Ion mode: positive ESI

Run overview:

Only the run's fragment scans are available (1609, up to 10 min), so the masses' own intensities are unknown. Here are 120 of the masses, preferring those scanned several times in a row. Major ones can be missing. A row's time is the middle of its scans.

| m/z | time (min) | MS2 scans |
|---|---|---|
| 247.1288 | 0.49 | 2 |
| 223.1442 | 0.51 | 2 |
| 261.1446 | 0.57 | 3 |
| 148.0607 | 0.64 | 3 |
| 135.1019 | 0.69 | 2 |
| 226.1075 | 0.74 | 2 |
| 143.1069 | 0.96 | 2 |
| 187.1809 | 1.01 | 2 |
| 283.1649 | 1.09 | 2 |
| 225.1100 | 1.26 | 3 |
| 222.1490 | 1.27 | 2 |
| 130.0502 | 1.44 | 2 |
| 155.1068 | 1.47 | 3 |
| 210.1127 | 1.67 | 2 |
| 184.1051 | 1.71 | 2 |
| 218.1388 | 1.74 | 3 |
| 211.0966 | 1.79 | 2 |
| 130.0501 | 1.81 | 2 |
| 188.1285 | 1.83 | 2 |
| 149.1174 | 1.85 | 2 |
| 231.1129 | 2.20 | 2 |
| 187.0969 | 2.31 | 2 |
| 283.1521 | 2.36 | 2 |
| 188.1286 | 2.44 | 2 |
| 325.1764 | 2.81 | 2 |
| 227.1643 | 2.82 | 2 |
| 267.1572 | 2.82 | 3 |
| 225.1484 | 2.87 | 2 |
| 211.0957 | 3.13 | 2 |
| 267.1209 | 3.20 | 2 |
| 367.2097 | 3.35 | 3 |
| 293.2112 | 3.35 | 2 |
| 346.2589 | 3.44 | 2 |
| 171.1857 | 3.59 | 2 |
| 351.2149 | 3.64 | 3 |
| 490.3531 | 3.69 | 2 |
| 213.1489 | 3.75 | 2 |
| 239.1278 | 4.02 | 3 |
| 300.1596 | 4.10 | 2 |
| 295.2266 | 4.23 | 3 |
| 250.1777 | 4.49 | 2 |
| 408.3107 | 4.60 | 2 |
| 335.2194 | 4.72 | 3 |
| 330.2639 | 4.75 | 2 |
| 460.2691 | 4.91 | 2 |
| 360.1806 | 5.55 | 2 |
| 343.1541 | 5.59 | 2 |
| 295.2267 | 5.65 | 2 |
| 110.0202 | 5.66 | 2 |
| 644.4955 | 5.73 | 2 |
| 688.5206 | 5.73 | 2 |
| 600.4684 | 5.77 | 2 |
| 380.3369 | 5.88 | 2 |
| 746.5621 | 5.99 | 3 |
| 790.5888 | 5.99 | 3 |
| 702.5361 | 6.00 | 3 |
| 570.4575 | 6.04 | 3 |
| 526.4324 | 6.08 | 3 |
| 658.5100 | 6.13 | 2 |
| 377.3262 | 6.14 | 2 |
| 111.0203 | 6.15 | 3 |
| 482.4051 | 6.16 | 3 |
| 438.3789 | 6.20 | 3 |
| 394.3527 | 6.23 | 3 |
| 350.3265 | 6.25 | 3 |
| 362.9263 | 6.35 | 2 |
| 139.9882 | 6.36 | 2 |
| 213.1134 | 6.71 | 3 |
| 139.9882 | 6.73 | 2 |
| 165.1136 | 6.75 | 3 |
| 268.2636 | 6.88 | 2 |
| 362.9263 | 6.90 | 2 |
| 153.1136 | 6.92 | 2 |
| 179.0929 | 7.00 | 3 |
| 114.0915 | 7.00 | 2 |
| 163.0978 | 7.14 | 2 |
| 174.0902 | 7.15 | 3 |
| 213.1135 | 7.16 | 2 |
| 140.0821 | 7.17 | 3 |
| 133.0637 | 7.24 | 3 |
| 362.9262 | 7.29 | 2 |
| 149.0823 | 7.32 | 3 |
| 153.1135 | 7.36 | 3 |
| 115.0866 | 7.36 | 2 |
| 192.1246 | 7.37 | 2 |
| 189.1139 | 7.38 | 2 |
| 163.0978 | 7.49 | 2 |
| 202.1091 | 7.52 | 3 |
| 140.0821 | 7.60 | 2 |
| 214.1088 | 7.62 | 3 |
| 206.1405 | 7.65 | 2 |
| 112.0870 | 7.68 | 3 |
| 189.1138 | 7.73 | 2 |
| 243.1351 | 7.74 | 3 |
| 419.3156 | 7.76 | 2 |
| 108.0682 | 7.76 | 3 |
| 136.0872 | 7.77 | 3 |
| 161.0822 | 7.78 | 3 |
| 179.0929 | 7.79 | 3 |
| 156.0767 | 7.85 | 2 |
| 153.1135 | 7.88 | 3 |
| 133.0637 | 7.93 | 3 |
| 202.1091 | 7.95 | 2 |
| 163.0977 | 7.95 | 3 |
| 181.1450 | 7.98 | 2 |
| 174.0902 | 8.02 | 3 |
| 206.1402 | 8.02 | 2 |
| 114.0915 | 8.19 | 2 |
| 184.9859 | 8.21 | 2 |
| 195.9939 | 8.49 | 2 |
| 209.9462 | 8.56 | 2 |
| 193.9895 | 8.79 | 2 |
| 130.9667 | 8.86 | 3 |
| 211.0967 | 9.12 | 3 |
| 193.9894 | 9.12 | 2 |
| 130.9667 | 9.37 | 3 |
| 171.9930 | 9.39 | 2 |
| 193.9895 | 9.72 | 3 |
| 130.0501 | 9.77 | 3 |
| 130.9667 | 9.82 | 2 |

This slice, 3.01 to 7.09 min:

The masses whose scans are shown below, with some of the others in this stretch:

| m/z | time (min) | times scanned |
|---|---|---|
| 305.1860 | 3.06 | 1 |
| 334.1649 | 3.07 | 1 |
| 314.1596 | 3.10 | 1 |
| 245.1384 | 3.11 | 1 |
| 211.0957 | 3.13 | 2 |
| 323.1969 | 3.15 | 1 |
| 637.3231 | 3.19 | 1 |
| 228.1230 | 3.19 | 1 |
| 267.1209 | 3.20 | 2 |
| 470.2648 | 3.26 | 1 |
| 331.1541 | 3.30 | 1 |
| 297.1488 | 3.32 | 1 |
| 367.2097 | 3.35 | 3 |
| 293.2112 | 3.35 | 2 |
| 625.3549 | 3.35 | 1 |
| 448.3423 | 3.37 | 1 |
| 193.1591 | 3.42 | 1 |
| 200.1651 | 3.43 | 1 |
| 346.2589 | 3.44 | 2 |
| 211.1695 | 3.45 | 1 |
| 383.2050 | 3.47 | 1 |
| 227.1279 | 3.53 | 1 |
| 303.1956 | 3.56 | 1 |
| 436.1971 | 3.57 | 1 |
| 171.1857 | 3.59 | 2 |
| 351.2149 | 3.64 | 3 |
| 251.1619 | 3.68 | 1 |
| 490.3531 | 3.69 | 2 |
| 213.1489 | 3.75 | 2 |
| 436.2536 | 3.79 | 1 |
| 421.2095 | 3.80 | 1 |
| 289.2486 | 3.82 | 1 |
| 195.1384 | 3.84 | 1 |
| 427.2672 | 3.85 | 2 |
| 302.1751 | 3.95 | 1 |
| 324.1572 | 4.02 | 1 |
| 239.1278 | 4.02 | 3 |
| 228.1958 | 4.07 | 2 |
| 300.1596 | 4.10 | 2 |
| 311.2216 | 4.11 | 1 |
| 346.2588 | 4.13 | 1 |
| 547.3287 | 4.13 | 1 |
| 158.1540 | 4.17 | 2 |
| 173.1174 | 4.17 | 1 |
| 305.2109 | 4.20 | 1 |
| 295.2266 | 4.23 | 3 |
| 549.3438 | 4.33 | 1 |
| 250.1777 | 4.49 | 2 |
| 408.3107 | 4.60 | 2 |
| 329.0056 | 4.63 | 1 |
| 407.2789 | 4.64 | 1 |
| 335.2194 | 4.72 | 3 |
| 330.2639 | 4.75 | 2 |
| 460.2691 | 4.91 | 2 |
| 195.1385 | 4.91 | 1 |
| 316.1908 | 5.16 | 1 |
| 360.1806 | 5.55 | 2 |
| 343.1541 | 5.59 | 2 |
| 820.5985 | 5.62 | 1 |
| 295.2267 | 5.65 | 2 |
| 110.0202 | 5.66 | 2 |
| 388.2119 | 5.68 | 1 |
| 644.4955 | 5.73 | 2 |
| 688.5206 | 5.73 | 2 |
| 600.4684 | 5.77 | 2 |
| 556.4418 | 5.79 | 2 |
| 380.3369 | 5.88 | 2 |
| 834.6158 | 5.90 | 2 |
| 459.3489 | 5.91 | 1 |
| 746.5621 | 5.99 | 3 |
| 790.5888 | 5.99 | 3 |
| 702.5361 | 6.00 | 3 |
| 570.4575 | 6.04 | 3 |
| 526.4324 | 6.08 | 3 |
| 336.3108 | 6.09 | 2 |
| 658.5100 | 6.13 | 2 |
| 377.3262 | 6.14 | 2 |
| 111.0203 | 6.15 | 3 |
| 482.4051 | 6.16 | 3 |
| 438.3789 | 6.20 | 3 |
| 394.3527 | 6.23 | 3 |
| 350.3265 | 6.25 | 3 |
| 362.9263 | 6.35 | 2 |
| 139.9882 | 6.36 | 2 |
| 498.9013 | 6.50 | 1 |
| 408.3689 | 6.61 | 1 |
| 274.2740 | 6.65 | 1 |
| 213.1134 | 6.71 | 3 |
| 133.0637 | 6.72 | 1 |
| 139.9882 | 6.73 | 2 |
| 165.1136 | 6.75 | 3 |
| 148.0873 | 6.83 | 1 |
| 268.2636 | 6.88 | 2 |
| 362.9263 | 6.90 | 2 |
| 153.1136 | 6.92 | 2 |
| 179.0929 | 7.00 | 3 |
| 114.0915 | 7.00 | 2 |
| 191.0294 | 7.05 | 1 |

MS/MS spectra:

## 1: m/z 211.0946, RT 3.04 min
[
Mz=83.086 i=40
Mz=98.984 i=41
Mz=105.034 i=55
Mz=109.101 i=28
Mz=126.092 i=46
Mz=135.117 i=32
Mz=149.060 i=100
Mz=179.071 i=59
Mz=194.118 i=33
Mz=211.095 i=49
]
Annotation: Ion C9H16NaO4+, likely [M+Na]+ of C9H16O4; structure open. A better scan would help confirm this. Confidence 0.78.
Chance of each structure for C9H16O4 [M+Na]+: Azelaic acid, O=C(O)CCCCCCCC(=O)O (0.09); 4,6-dihydroxy-3,5,7-trimethyloxepan-2-one, CC1OC(=O)C(C)C(O)C(C)C1O (0.03); none of these (0.88)
Annotated peaks: 83.086 = C6H11+; 105.034 = C7H5O+; 109.101 = C8H13+; 211.095 = C9H16NaO4+ (precursor)

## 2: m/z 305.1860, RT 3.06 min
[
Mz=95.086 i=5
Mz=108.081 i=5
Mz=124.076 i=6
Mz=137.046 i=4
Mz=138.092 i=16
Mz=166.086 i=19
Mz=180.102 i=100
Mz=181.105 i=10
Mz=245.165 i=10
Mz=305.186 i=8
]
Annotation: Ion formula C17H25N2O3+; adduct and structure open. Confidence 0.98.
Annotated peaks: 95.086 = C7H11+; 108.081 = C7H10N+; 124.076 = C7H10NO+; 138.092 = C8H12NO+; 166.086 = C9H12NO2+; 180.102 = C10H14NO2+; 245.165 = C15H21N2O+ (C2H4O2 lost); 305.186 = C17H25N2O3+ (precursor)

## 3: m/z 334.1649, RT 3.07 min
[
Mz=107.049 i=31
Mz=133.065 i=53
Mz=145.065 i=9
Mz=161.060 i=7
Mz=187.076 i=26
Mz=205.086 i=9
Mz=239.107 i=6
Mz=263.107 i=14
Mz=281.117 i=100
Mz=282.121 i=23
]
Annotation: Ion C18H24NO5+, likely [M+NH4]+ of C18H20O5; structure open. Confidence 0.95.
Annotated peaks: 107.049 = C7H7O+; 133.065 = C9H9O+; 145.065 = C10H9O+; 161.060 = C10H9O2+; 187.076 = C12H11O2+; 205.086 = C12H13O3+; 239.107 = C16H15O2+; 263.107 = C18H15O2+; 281.117 = C18H17O3+ (2 H2O + NH3 lost)

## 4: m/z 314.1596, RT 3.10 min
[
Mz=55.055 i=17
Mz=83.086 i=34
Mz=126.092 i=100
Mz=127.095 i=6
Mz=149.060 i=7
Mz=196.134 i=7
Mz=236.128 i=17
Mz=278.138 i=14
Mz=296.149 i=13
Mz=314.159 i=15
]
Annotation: Ion formula C15H24NO6+; adduct and structure open. Confidence 0.97.
Annotated peaks: 55.055 = C4H7+; 83.086 = C6H11+; 126.092 = C7H12NO+; 149.060 = C9H9O2+; 196.134 = C11H18NO2+; 236.128 = C13H18NO3+ (C2H6O3 lost); 278.138 = C15H20NO4+ (2 H2O lost); 296.149 = C15H22NO5+ (H2O lost); 314.159 = C15H24NO6+ (precursor)

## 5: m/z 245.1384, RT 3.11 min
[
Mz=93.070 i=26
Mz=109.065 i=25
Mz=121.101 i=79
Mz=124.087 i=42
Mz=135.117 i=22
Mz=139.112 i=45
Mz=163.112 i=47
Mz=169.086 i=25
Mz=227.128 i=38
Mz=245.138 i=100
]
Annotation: Ion C12H21O5+, likely [M+H]+ of C12H20O5; structure open. Confidence 0.91.
Chance of each structure for C12H20O5 [M+H]+: Pandangolide 1a, CC1CCCCCC(O)C(=O)C(O)CC(=O)O1 (0.09); 6-[5-(carboxymethyl)oxolan-2-yl]hexanoic acid, O=C(O)CCCCCC1CCC(CC(=O)O)O1 (0.05); O=C(O)CCCCCCCC1OC(=O)CC1O (0.03); none of these (0.83)
Annotated peaks: 93.070 = C7H9+; 109.065 = C7H9O+; 121.101 = C9H13+; 135.117 = C10H15+; 139.112 = C9H15O+; 163.112 = C11H15O+; 169.086 = C9H13O3+ (C3H8O2 lost); 227.128 = C12H19O4+ (H2O lost); 245.138 = C12H21O5+ (precursor)

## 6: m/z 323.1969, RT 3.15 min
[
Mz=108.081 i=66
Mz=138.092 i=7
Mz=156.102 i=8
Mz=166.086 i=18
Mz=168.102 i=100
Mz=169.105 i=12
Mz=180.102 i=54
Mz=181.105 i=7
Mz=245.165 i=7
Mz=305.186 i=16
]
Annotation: Ion formula probably C17H27N2O4+. Confidence 0.64.
Annotated peaks: 108.081 = C7H10N+; 138.092 = C8H12NO+; 156.102 = C8H14NO2+; 166.086 = C9H12NO2+; 168.102 = C9H14NO2+; 180.102 = C10H14NO2+; 245.165 = C15H21N2O+ (C2H6O3 lost); 305.186 = C17H25N2O3+ (H2O lost)

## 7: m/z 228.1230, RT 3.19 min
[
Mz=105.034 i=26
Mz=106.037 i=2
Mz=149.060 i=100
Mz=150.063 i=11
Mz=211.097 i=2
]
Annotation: Likely 2-(2-Hydroxyethoxy)ethyl benzoate, O=C(OCCOCCO)c1ccccc1 (C11H14O4, [M+NH4]+). Confidence 0.82.
Chance of each structure for C11H14O4 [M+NH4]+: 2-(2-Hydroxyethoxy)ethyl benzoate, O=C(OCCOCCO)c1ccccc1 (0.82); none of these (0.18)
Annotated peaks: 105.034 = C7H5O+ benzoyl; 149.060 = C9H9O2+ (*CCOC(=O)c1ccccc1)

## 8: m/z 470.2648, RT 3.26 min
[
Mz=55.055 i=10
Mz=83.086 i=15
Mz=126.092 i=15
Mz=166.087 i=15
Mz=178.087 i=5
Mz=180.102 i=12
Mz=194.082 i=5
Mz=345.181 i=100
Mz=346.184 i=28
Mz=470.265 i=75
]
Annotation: Ion formula C26H36N3O5+; adduct and structure open. Possibly formed in the source. Confidence 0.90.
Annotated peaks: 55.055 = C4H7+; 83.086 = C6H11+; 126.092 = C7H12NO+; 166.087 = C9H12NO2+; 178.087 = C10H12NO2+; 180.102 = C10H14NO2+; 194.082 = C10H12NO3+; 345.181 = C19H25N2O4+; 470.265 = C26H36N3O5+ (precursor)

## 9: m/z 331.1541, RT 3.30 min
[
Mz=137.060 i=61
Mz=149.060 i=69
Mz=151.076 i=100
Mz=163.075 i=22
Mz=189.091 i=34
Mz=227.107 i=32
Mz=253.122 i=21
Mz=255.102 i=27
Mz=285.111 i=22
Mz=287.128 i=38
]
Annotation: Ion formula C19H23O5+; adduct and structure open. Confidence 1.00.
Annotated peaks: 137.060 = C8H9O2+; 149.060 = C9H9O2+; 151.076 = C9H11O2+; 163.075 = C10H11O2+; 189.091 = C12H13O2+; 227.107 = C15H15O2+; 253.122 = C17H17O2+ (C2H6O3 lost); 255.102 = C16H15O3+ (C3H8O2 lost); 287.128 = C17H19O4+ (C2H4O lost)

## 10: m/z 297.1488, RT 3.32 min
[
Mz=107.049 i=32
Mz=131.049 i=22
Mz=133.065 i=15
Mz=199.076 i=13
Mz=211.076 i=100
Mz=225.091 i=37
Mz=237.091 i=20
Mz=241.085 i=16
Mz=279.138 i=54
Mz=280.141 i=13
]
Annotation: Ion formula C19H21O3+; adduct and structure open. Confidence 1.00.
Annotated peaks: 107.049 = C7H7O+; 131.049 = C9H7O+; 133.065 = C9H9O+; 199.076 = C13H11O2+ (C6H10O lost); 211.076 = C14H11O2+ (C5H10O lost); 225.091 = C15H13O2+ (C4H8O lost); 237.091 = C16H13O2+ (C3H8O lost); 241.085 = C15H13O3+ (C4H8 lost); 279.138 = C19H19O2+ (H2O lost)

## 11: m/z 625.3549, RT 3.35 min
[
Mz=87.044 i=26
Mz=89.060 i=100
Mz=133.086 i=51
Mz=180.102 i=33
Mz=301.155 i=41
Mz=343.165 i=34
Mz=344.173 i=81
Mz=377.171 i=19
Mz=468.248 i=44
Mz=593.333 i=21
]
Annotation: Fragments with one fitting formula: 133.086 C6H13O3+, 89.060 C4H9O2+, 87.044 C4H7O2+. No formula scored well. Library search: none.

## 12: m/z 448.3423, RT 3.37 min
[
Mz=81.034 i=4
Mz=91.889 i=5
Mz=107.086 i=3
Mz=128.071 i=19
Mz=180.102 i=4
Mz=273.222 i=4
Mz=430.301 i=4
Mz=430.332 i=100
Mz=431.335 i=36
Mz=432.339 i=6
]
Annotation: Ion formula C27H46NO4+; adduct and structure open. Confidence 1.00. Class: Steroids and steroid derivatives.
Annotated peaks: 81.034 = C5H5O+; 128.071 = C6H10NO2+; 273.222 = C19H29O+; 430.332 = C27H44NO3+ (H2O lost)

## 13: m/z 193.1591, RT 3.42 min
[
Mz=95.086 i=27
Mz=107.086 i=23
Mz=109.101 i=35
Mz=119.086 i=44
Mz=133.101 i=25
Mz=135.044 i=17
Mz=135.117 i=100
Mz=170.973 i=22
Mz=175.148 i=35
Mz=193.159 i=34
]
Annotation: Ion formula C13H21O+; adduct and structure open. Confidence 1.00.
Annotated peaks: 95.086 = C7H11+ (C6H10O lost); 107.086 = C8H11+ (C5H10O lost); 109.101 = C8H13+ (C5H8O lost); 119.086 = C9H11+ (C4H10O lost); 133.101 = C10H13+ (C3H8O lost); 135.117 = C10H15+ (C3H6O lost); 175.148 = C13H19+ (H2O lost); 193.159 = C13H21O+ (precursor)

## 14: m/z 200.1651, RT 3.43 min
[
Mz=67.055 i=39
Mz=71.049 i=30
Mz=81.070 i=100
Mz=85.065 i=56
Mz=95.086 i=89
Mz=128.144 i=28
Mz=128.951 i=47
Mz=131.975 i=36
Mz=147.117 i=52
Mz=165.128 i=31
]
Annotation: Ion formula C11H22NO2+; adduct and structure open. Confidence 0.96.
Annotated peaks: 67.055 = C5H7+; 71.049 = C4H7O+; 81.070 = C6H9+; 85.065 = C5H9O+; 95.086 = C7H11+; 147.117 = C11H15+ (2 H2O + NH3 lost); 165.128 = C11H17O+ (H2O + NH3 lost)

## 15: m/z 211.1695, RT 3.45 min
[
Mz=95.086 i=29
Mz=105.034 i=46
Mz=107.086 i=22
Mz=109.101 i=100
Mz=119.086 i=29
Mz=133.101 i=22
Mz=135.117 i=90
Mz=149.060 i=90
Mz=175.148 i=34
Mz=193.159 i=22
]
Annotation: Ion C13H23O2+, likely [M+H]+ of C13H22O2; structure open. Confidence 0.98.
Annotated peaks: 95.086 = C7H11+; 107.086 = C8H11+; 109.101 = C8H13+; 133.101 = C10H13+; 135.117 = C10H15+ (C3H8O2 lost); 175.148 = C13H19+ (2 H2O lost); 193.159 = C13H21O+ (H2O lost)

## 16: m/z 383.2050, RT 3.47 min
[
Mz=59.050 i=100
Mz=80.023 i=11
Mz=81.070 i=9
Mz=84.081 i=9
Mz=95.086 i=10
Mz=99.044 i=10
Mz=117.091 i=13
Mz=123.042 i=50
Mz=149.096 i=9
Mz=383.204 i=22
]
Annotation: Fragments with one fitting formula: 149.096 C10H13O+, 117.091 C6H13O2+, 99.044 C5H7O2+, 95.086 C7H11+, 84.081 C5H10N+, 81.070 C6H9+, 59.050 C3H7O+. No formula scored well. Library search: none.

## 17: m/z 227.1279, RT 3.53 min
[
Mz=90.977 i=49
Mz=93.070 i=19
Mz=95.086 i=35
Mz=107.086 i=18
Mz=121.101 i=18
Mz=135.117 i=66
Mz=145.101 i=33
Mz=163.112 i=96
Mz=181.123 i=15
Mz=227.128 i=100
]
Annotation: Ion C12H19O4+, likely [M+H]+ of C12H18O4; structure open. Confidence 0.90.
Annotated peaks: 93.070 = C7H9+; 95.086 = C7H11+; 107.086 = C8H11+; 121.101 = C9H13+; 135.117 = C10H15+ (C2H4O4 lost); 145.101 = C11H13+; 163.112 = C11H15O+ (CH2O2 + H2O lost); 181.123 = C11H17O2+ (CH2O2 lost); 227.128 = C12H19O4+ (precursor)

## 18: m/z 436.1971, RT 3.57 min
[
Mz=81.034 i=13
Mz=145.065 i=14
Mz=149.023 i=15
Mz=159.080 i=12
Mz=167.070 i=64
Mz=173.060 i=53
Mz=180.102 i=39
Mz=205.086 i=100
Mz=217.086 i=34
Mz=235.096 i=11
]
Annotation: Ion formula C22H30NO8+; adduct and structure open. Confidence 1.00.
Annotated peaks: 81.034 = C5H5O+; 145.065 = C10H9O+; 149.023 = C8H5O3+; 159.080 = C11H11O+; 167.070 = C9H11O3+; 173.060 = C11H9O2+; 180.102 = C10H14NO2+; 205.086 = C12H13O3+; 217.086 = C13H13O3+; 235.096 = C13H15O4+

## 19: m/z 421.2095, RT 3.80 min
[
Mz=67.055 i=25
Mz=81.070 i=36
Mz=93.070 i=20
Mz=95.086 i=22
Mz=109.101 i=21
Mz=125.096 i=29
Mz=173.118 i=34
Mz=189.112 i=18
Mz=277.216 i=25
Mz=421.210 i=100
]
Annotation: Ion C23H30N2NaO4+, likely [M+Na]+ of C23H30N2O4; structure open. This ion alone may not settle the call. Confidence 0.76.
Annotated peaks: 67.055 = C5H7+; 81.070 = C6H9+; 93.070 = C7H9+; 95.086 = C7H11+; 109.101 = C8H13+; 125.096 = C8H13O+; 173.118 = C9H17O3+; 189.112 = C9H17O4+; 421.210 = C23H30N2NaO4+ (precursor)

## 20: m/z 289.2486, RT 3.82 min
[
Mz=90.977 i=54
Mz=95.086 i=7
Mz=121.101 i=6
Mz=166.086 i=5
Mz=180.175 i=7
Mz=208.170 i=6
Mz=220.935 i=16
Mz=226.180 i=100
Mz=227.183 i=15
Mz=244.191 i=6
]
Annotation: Ion formula probably C15H33N2O3+. Confidence 0.61.
Annotated peaks: 95.086 = C7H11+; 121.101 = C9H13+; 180.175 = C12H22N+; 208.170 = C13H22NO+; 226.180 = C13H24NO2+; 244.191 = C13H26NO3+ (C2H7N lost)

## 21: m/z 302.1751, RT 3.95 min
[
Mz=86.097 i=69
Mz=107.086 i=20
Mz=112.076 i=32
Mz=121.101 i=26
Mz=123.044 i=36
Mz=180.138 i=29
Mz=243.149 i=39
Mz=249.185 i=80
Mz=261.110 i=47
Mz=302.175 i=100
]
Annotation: Ion C18H24NO3+, likely [M+H]+ of C18H23NO3; structure open. Confidence 0.81.
Chance of each structure for C18H23NO3 [M+H]+: O=C(C=CC=CCCc1ccc(O)c(O)c1)N1CCCCC1 (in silico) (0.19); none of these (0.81)
Annotated peaks: 86.097 = C5H12N+; 107.086 = C8H11+; 112.076 = C6H10NO+; 121.101 = C9H13+; 123.044 = C7H7O2+; 180.138 = C11H18NO+; 302.175 = C18H24NO3+ (precursor)

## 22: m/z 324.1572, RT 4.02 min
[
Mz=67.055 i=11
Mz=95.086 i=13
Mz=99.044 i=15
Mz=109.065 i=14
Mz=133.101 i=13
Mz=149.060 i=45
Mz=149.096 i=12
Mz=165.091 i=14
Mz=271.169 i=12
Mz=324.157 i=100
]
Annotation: Comes out with scan 21, and the two masses fit one molecule, C18H23NO3, as [M+H]+ there and [M+Na]+ here. So this ion is probably C18H23NNaO3+.
Annotated peaks: 67.055 = C5H7+; 95.086 = C7H11+; 99.044 = C5H7O2+; 109.065 = C7H9O+; 133.101 = C10H13+; 149.060 = C9H9O2+; 149.096 = C10H13O+; 165.091 = C10H13O2+; 271.169 = C18H23O2+ (NNaO lost); 324.157 = C18H23NNaO3+ (precursor)

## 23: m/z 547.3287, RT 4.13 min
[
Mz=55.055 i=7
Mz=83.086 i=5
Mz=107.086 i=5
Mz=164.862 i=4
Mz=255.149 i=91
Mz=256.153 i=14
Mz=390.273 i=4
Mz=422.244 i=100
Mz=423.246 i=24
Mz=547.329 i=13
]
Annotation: Ion C32H43N4O4+, likely [M+H]+ of C32H42N4O4; structure open. Confidence 0.78. Class: Tetrapyrroles and derivatives.
Annotated peaks: 55.055 = C4H7+; 83.086 = C6H11+; 107.086 = C8H11+; 255.149 = C16H19N2O+; 422.244 = C25H32N3O3+; 547.329 = C32H43N4O4+ (precursor)

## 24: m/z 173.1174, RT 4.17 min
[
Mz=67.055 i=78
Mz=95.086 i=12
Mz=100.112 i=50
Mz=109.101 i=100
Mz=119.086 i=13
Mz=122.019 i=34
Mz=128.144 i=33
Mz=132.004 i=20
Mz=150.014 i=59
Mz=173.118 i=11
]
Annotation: Ion C9H17O3+, likely [M+H]+ of C9H16O3; structure open.

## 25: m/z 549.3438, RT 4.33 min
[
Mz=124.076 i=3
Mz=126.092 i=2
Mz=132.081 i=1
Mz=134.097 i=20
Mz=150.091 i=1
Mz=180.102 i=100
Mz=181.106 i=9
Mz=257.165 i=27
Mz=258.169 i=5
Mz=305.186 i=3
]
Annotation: Fragments with one fitting formula: 134.097 C9H12N+. Tentative formulas, best first: C32H45N4O4+, score 0.33. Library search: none.

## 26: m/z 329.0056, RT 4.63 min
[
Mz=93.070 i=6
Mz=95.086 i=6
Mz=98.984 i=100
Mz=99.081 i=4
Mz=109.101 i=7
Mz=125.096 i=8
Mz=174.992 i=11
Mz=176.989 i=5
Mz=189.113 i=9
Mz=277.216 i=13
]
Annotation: Fragments with one fitting formula: 125.096 C8H13O+, 109.101 C8H13+, 95.086 C7H11+, 93.070 C7H9+. No formula scored well. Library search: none.

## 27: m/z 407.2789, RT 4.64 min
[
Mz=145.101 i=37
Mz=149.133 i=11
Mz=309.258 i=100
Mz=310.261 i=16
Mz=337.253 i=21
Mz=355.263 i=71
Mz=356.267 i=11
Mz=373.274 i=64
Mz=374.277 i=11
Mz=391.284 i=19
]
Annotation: Ion formula probably C24H39O5+.

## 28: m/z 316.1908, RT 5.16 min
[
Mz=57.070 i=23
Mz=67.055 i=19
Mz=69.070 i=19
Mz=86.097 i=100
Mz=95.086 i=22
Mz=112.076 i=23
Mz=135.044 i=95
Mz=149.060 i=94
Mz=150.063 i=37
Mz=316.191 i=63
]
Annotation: Ion C19H26NO3+, likely [M+H]+ of C19H25NO3; structure open. A better scan would help confirm this. Confidence 0.87.
Chance of each structure for C19H25NO3 [M+H]+: piperettine, O=C(CCCCC=Cc1ccc2c(c1)OCO2)N1CCCCC1 (0.14); none of these (0.86)
Annotated peaks: 57.070 = C4H9+; 67.055 = C5H7+; 69.070 = C5H9+; 86.097 = C5H12N+; 95.086 = C7H11+; 112.076 = C6H10NO+; 135.044 = C8H7O2+; 149.060 = C9H9O2+; 316.191 = C19H26NO3+ (precursor)

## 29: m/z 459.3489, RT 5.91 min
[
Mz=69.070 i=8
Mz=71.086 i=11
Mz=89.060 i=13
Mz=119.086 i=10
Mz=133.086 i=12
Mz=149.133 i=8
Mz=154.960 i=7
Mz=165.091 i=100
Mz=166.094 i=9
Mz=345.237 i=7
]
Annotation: Fragments with one fitting formula: 165.091 C10H13O2+, 133.086 C6H13O3+, 119.086 C9H11+, 89.060 C4H9O2+, 71.086 C5H11+, 69.070 C5H9+. No formula scored well. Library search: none.

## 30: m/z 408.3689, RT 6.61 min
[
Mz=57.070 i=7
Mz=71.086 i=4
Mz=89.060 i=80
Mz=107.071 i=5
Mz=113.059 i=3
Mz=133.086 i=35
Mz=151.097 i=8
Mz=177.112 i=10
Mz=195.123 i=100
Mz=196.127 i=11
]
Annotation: [M+NH4]+ of C22H46O5; a weak lead is 2-[2-[2-(2-tetradecoxyethoxy)ethoxy]ethoxy]ethanol, CCCCCCCCCCCCCCOCCOCCOCCOCCO or something close to it. Confidence 0.62.
Annotated peaks: 57.070 = C4H9+; 71.086 = C5H11+; 107.071 = C4H11O3+; 151.097 = C6H15O4+; 195.123 = C8H19O5+

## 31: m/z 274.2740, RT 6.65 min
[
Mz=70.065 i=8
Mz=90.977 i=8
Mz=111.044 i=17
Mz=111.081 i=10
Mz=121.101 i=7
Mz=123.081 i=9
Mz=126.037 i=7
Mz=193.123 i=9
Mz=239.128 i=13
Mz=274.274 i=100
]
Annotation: Ion formula C16H36NO2+; adduct and structure open. A better scan would help confirm this.

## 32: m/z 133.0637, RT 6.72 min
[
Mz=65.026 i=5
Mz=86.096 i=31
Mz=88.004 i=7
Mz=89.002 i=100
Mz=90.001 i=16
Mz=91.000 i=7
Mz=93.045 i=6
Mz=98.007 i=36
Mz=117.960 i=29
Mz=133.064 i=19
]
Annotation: Fragments with one fitting formula: 93.045 C5H5N2+, 86.096 C5H12N+. No formula scored well. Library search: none.

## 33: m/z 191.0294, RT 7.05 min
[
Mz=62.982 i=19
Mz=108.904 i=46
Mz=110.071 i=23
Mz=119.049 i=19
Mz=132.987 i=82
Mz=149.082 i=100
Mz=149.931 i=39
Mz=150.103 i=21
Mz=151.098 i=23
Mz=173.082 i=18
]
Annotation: No formula scored well. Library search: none.

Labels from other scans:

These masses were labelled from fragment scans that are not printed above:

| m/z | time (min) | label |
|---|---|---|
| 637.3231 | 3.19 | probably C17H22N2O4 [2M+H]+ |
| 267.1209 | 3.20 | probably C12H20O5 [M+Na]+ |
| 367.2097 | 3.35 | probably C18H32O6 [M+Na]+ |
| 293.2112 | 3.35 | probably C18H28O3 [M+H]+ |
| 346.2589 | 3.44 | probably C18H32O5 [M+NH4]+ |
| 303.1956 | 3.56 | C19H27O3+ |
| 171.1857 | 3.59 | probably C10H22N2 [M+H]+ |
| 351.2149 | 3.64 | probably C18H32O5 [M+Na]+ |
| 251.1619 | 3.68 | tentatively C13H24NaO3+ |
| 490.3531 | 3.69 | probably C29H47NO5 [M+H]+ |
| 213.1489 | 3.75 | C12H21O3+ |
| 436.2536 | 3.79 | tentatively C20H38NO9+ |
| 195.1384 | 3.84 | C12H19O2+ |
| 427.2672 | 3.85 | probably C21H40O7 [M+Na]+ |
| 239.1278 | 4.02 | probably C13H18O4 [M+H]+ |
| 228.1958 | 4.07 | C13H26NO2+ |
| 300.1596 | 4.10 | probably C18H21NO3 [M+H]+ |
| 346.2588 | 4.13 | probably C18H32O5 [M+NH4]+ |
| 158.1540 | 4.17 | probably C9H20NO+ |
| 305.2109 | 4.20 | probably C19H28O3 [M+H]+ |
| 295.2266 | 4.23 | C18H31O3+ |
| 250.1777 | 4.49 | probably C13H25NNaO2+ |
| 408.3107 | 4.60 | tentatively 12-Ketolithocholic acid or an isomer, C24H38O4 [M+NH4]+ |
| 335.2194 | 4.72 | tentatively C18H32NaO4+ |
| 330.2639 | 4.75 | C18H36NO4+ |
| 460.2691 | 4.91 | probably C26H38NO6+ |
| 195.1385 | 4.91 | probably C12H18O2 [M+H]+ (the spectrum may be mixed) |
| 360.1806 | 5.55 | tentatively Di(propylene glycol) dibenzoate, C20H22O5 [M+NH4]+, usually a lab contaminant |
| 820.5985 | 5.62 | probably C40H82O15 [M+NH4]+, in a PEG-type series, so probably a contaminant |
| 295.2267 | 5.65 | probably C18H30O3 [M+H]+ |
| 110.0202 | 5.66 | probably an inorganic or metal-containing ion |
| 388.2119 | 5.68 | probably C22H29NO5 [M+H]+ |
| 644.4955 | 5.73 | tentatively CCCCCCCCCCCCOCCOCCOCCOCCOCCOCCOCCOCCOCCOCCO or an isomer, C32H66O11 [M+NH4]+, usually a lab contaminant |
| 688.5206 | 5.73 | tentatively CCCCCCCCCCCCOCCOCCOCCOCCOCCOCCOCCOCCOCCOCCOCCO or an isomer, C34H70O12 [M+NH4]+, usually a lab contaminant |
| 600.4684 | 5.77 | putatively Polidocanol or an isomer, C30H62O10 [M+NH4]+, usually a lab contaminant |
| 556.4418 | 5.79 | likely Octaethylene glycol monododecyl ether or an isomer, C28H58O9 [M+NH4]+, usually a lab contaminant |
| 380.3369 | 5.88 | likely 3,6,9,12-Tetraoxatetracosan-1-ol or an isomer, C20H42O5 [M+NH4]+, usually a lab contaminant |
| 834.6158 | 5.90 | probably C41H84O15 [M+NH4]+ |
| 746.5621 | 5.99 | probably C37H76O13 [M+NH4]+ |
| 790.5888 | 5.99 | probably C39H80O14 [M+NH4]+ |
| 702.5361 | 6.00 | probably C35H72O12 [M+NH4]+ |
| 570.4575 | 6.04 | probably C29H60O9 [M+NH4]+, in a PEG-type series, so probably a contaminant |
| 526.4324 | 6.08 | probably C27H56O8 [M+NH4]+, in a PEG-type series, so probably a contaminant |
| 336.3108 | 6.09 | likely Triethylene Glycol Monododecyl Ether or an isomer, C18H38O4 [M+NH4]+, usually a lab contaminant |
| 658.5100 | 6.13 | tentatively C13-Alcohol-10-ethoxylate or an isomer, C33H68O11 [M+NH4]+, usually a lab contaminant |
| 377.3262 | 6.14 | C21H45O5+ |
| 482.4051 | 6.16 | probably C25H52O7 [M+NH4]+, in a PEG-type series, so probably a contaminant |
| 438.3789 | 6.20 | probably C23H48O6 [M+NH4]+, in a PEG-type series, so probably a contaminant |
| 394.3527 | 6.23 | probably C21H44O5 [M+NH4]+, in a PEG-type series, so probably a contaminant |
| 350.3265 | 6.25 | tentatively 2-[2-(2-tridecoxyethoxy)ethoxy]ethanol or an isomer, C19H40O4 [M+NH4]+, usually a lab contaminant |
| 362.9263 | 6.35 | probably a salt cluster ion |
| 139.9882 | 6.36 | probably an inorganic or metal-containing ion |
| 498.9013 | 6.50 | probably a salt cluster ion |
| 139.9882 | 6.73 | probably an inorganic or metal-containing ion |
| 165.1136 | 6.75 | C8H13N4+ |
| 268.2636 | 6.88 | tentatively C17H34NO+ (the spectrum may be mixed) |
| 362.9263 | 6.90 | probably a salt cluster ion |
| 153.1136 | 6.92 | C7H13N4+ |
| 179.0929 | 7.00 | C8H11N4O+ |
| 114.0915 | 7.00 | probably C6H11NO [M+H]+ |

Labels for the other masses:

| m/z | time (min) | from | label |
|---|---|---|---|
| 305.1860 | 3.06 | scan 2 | C17H25N2O3+ |
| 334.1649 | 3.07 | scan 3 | probably C18H20O5 [M+NH4]+ |
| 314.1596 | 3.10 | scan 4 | C15H24NO6+ |
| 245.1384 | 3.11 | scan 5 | probably C12H20O5 [M+H]+ |
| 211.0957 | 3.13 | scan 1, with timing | probably C9H16O4 [M+Na]+, though it may just be [M+H]+ of the molecule that gives 228.1230 (likely 2-(2-Hydroxyethoxy)ethyl benzoate), usually a lab contaminant |
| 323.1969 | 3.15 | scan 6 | tentatively C17H27N2O4+ |
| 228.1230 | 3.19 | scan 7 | likely 2-(2-Hydroxyethoxy)ethyl benzoate, C11H14O4 [M+NH4]+, usually a lab contaminant |
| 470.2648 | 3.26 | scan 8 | probably C26H36N3O5+ |
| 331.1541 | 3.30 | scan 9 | C19H23O5+ |
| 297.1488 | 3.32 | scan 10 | C19H21O3+ |
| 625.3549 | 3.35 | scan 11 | unlabelled |
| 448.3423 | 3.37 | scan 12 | C27H46NO4+ |
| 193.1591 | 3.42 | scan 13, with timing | probably [M+H-H2O]+ of the molecule that gives 211.1695 (C13H22O2) |
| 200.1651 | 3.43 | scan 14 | C11H22NO2+ |
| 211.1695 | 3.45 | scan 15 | probably C13H22O2 [M+H]+ |
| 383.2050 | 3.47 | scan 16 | unlabelled |
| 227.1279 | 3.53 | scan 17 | probably C12H18O4 [M+H]+ |
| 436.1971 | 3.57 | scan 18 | C22H30NO8+ |
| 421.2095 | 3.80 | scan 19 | probably C23H30N2O4 [M+Na]+ |
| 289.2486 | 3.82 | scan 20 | tentatively C15H33N2O3+ |
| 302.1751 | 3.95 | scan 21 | probably C18H23NO3 [M+H]+ |
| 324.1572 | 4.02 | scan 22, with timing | probably [M+Na]+ of the molecule that gives 302.1751 (C18H23NO3) |
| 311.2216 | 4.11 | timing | probably [M+H-H2O]+ of the molecule that gives 346.2588 (C18H32O5) |
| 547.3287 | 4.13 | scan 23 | probably C32H42N4O4 [M+H]+ |
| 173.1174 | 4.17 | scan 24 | probably C9H16O3 [M+H]+ |
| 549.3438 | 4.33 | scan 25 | unlabelled |
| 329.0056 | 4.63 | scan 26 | unlabelled |
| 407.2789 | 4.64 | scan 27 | tentatively C24H39O5+ |
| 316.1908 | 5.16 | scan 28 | probably C19H25NO3 [M+H]+ |
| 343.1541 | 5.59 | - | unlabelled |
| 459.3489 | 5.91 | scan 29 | unlabelled |
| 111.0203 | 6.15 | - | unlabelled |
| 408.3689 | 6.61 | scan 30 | tentatively 2-[2-[2-(2-tetradecoxyethoxy)ethoxy]ethoxy]ethanol or an isomer, C22H46O5 [M+NH4]+, usually a lab contaminant |
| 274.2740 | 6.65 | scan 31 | probably C16H36NO2+ |
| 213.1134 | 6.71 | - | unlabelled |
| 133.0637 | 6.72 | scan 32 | unlabelled |
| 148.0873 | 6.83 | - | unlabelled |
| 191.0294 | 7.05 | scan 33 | unlabelled |

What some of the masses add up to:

- At 3.45 min, 2 masses probably come from one molecule, C13H22O2: 211.1695 [M+H]+ and 193.1591 [M+H-H2O]+.
- At 3.95 min, 2 masses probably come from one molecule, C18H23NO3: 302.1751 [M+H]+ and 324.1572 [M+Na]+.
- At 4.13 min, 2 masses probably come from one molecule, C18H32O5: 346.2588 [M+NH4]+ and 311.2216 [M+H-H2O]+.